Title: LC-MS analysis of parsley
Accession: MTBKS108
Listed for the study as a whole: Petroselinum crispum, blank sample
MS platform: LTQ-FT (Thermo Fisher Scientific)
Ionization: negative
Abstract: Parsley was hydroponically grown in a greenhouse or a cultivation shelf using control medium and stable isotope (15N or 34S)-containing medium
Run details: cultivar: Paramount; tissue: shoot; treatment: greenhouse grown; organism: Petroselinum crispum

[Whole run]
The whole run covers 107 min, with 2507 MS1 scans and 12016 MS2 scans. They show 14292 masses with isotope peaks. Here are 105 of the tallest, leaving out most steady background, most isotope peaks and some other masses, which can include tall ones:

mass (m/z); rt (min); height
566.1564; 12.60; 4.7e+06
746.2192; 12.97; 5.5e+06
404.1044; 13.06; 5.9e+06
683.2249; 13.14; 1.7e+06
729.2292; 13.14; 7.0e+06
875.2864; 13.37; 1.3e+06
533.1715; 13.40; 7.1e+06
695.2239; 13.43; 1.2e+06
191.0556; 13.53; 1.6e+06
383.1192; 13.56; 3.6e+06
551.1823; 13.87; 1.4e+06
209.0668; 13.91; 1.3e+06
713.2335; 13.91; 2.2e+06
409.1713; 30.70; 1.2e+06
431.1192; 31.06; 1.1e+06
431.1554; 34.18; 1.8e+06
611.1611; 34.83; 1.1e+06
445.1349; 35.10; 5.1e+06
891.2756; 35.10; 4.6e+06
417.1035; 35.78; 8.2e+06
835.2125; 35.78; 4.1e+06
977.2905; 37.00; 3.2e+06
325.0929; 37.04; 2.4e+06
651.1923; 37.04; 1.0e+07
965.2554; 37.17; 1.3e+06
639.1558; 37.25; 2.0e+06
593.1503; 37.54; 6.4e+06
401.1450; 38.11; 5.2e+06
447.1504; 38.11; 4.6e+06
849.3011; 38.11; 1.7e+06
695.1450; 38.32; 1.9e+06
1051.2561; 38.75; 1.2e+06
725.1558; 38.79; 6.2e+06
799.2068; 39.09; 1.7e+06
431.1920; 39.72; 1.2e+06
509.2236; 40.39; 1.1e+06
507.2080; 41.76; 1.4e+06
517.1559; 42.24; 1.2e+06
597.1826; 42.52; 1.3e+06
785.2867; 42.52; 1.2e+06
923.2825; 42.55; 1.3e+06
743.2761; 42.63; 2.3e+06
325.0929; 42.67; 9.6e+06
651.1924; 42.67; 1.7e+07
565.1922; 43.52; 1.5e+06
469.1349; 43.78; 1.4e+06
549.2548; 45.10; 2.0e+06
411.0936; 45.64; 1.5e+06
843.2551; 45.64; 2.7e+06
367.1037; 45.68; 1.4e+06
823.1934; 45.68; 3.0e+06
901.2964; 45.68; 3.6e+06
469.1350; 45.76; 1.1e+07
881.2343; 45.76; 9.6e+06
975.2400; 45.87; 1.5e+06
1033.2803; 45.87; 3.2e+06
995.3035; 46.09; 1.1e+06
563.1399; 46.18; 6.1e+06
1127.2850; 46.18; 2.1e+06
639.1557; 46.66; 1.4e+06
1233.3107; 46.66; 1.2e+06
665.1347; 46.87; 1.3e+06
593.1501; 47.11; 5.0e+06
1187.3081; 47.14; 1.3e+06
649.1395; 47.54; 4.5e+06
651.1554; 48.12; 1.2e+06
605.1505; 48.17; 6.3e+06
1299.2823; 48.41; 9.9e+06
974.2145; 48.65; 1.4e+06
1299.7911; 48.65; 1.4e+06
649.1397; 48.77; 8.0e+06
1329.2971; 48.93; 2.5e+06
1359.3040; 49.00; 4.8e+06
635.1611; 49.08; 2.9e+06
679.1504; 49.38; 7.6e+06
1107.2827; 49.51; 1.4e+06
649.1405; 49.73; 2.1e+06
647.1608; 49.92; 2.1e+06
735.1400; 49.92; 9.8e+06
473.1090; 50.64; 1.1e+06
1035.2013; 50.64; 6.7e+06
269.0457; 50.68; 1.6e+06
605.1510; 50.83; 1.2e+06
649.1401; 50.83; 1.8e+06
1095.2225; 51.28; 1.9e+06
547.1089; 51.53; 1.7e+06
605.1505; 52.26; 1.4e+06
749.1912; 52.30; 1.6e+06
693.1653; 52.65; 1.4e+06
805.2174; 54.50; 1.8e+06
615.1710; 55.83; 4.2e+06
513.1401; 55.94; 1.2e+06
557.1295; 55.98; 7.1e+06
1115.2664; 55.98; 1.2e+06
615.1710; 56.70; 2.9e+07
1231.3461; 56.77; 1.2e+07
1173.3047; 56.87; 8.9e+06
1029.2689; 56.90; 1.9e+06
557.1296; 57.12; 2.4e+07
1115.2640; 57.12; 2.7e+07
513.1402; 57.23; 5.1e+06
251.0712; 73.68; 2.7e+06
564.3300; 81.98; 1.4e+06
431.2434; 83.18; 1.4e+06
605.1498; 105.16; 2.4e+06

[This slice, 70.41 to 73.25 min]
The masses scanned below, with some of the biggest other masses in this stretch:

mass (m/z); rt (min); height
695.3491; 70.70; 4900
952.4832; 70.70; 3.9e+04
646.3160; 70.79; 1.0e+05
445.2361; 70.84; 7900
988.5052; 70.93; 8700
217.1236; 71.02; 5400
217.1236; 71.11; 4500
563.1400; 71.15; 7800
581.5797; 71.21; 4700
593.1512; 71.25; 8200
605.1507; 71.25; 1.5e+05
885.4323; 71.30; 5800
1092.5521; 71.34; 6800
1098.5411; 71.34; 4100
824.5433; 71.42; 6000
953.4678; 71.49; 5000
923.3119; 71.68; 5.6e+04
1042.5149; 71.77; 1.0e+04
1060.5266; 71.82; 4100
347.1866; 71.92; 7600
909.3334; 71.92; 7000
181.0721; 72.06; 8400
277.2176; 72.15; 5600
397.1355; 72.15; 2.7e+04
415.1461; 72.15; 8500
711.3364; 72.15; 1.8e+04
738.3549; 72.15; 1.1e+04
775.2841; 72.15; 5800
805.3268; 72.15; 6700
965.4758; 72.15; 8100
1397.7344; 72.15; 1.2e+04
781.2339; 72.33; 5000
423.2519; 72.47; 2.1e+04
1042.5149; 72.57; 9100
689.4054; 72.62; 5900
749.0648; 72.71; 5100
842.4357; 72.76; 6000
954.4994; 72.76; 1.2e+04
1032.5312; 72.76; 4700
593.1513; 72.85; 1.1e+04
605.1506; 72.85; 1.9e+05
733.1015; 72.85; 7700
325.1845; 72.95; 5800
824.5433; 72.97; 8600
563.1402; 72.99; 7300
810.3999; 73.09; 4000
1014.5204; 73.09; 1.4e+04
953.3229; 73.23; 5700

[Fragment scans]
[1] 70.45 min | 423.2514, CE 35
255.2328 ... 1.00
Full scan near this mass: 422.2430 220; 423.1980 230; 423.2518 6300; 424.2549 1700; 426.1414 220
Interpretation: Best ion formula, uncertain: C20H40O7P-. This scan alone may not settle the call. (p = 0.83).
Peak assignments:
255.2328 = C16H31O2-
Possible structures for C20H41O7P [M-H]- (probability):
CCCCCCCCCCCCCCCC(=O)OCC(O)COP(=O)(O)OC: 0.18
other: 0.82

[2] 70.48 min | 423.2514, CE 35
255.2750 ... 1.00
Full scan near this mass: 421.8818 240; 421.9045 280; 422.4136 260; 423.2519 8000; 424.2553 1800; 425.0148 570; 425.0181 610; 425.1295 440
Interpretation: Best ion formula, uncertain: C20H40O7P-. This scan alone may not settle the call. Some main peaks are unassigned, so the spectrum may be mixed.

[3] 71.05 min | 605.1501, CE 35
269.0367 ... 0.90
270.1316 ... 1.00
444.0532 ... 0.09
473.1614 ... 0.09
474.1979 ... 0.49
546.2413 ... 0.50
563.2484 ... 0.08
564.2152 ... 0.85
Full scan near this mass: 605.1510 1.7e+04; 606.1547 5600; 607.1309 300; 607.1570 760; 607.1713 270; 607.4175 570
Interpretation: Best ion formula, uncertain: C28H29O15-. This scan alone may not settle the call. Some main peaks are unassigned, so the spectrum may be mixed.

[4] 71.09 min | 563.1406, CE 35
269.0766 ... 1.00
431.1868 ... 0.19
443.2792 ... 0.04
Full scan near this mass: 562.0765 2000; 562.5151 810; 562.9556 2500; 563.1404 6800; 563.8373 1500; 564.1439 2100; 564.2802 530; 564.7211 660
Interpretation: Best ion formula, uncertain: C26H27O14-. This scan alone may not settle the call. Some main peaks are unassigned, so the spectrum may be mixed.

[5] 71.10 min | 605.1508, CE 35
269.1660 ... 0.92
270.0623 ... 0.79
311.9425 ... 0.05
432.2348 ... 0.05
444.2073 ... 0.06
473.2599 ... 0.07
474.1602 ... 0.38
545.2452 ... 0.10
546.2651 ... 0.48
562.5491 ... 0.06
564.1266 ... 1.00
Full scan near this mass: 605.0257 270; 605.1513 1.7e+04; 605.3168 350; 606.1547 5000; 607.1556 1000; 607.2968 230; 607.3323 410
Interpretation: Best ion formula, uncertain: C28H29O15-. This scan alone may not settle the call. Some main peaks are unassigned, so the spectrum may be mixed.

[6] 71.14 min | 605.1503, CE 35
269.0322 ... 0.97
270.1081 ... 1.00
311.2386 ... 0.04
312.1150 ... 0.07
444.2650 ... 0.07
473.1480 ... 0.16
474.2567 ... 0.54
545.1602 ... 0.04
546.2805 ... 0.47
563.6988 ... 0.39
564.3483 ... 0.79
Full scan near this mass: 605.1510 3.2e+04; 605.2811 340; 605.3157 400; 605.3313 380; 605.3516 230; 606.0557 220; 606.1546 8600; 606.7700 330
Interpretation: Best ion formula, uncertain: C28H29O15-. This scan alone may not settle the call. Some main peaks are unassigned, so the spectrum may be mixed.

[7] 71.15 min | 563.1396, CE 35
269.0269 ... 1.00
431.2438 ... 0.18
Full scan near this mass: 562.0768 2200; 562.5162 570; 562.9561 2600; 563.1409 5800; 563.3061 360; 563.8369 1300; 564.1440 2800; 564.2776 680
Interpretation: Best ion formula, uncertain: C26H27O14-. This scan alone may not settle the call.

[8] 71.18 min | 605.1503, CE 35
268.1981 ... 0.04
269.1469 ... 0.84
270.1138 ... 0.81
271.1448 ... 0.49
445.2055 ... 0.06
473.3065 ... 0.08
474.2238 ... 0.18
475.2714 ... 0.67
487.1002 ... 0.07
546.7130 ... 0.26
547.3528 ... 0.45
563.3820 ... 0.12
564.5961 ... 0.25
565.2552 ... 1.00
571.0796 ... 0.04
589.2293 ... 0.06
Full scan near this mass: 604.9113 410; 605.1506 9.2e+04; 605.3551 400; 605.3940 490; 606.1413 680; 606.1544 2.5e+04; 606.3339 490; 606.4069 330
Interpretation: Best ion formula, uncertain: C28H29O15-. This scan alone may not settle the call. Some main peaks are unassigned, so the spectrum may be mixed.

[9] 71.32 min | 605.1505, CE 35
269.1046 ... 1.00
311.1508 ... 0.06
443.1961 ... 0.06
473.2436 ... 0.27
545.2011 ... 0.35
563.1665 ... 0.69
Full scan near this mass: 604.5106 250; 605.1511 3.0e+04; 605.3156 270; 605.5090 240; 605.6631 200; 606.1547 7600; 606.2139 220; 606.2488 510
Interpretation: Best ion formula, uncertain: C28H29O15-. This scan alone may not settle the call. Some main peaks are unassigned, so the spectrum may be mixed.

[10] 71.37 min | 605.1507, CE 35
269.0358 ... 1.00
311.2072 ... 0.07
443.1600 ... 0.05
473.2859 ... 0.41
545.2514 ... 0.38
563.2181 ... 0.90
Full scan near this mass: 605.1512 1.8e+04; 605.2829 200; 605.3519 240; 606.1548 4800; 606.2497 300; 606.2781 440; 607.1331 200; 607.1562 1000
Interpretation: Best ion formula, uncertain: C28H29O15-. This scan alone may not settle the call. Some main peaks are unassigned, so the spectrum may be mixed.

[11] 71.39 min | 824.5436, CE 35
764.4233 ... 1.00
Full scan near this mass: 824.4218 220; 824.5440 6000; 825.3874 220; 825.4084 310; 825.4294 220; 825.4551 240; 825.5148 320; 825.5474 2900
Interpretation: Best ion formula, uncertain: C45H79NO10P-. This scan alone may not settle the call. Some main peaks are unassigned, so the spectrum may be mixed.

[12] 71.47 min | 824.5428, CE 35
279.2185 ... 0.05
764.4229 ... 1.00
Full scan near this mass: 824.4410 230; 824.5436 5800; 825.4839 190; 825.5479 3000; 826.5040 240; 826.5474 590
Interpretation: Best ion formula, uncertain: C45H79NO10P-. This scan alone may not settle the call. Some main peaks are unassigned, so the spectrum may be mixed.

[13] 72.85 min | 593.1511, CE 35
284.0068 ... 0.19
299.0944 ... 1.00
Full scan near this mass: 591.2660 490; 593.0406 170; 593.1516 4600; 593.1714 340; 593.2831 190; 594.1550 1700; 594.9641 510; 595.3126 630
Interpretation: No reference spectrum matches. Candidate ion formulas, none certain: C19H35N2O15P2-, score 0.09.

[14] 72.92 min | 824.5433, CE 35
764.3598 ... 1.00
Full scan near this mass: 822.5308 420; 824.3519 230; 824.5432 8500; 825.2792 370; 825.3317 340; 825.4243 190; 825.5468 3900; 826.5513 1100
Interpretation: Best ion formula, uncertain: C45H79NO10P-. This scan alone may not settle the call. Some main peaks are unassigned, so the spectrum may be mixed.

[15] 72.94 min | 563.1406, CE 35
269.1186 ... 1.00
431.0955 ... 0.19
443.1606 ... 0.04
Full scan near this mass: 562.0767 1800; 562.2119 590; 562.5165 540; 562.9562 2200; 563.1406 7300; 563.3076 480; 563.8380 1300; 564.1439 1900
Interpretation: The ion is C26H27O14-. This scan alone may not settle the call. (p = 0.91).
Peak assignments:
269.1186 = C17H17O3-

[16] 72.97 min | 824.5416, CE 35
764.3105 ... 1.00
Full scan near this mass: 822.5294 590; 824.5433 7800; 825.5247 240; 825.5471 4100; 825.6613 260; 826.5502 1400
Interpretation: Best ion formula, uncertain: C45H79NO10P-. This scan alone may not settle the call. Some main peaks are unassigned, so the spectrum may be mixed.

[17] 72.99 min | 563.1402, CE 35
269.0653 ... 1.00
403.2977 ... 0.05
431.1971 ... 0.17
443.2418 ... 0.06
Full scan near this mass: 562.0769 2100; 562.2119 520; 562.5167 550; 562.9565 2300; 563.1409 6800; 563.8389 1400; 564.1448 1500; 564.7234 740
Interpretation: Best ion formula, uncertain: C26H27O14-. This scan alone may not settle the call.

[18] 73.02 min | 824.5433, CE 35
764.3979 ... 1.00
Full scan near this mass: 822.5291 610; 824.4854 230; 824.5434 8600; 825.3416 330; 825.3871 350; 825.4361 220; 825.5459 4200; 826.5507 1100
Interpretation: Best ion formula, uncertain: C45H79NO10P-. Some main peaks are unassigned, so the spectrum may be mixed.

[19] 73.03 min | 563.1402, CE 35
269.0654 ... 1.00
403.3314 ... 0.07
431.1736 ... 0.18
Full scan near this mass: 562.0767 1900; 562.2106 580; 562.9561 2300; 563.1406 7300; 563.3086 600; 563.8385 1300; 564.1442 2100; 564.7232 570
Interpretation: The ion is C26H27O14-. This scan alone may not settle the call.

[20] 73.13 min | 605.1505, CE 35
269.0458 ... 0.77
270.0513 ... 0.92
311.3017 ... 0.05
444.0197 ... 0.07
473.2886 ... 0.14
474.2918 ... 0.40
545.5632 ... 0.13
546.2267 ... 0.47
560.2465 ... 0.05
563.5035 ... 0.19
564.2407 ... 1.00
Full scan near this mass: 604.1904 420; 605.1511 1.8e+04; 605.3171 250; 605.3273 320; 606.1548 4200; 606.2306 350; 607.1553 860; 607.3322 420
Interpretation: Best ion formula, uncertain: C28H29O15-. Some main peaks are unassigned, so the spectrum may be mixed.

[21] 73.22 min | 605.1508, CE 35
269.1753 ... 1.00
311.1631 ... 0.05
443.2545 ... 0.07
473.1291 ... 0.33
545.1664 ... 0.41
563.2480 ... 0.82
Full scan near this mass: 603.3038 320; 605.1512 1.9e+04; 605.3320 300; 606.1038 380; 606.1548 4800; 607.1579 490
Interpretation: Best ion formula, uncertain: C28H29O15-.

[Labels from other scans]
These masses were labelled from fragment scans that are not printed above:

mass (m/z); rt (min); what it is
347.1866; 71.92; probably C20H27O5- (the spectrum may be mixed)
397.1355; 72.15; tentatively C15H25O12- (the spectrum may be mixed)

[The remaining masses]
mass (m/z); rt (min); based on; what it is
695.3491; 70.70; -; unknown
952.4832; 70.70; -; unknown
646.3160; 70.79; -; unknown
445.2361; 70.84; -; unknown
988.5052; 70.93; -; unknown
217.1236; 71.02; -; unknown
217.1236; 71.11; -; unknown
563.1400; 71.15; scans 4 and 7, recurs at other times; tentatively C26H27O14- (the spectrum may be mixed) (perhaps background, or a peak's tail)
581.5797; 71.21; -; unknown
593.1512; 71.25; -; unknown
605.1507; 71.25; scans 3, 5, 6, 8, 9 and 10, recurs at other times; tentatively C28H29O15- (the spectrum may be mixed) (perhaps background, or a peak's tail)
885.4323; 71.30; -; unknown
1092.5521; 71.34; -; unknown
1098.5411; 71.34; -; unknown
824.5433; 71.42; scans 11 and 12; tentatively C45H79NO10P- (the spectrum may be mixed)
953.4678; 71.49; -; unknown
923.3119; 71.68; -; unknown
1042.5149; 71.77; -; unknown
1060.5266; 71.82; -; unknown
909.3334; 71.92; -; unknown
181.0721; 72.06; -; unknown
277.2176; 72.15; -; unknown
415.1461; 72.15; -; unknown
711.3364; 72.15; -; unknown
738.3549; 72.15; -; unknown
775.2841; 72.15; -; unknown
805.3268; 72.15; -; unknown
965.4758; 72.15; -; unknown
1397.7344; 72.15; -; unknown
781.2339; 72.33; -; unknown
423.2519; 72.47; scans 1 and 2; tentatively C20H40O7P-
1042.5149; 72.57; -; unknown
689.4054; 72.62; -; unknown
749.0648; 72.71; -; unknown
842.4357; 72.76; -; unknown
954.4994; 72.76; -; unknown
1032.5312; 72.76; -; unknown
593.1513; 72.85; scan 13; unknown
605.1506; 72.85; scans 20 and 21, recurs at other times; tentatively C28H29O15- (the spectrum may be mixed) (perhaps background, or a peak's tail)
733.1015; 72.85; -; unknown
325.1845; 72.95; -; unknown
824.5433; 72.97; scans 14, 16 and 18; tentatively C45H79NO10P- (the spectrum may be mixed)
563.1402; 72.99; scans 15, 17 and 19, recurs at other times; probably C26H27O14- (perhaps background, or a peak's tail)
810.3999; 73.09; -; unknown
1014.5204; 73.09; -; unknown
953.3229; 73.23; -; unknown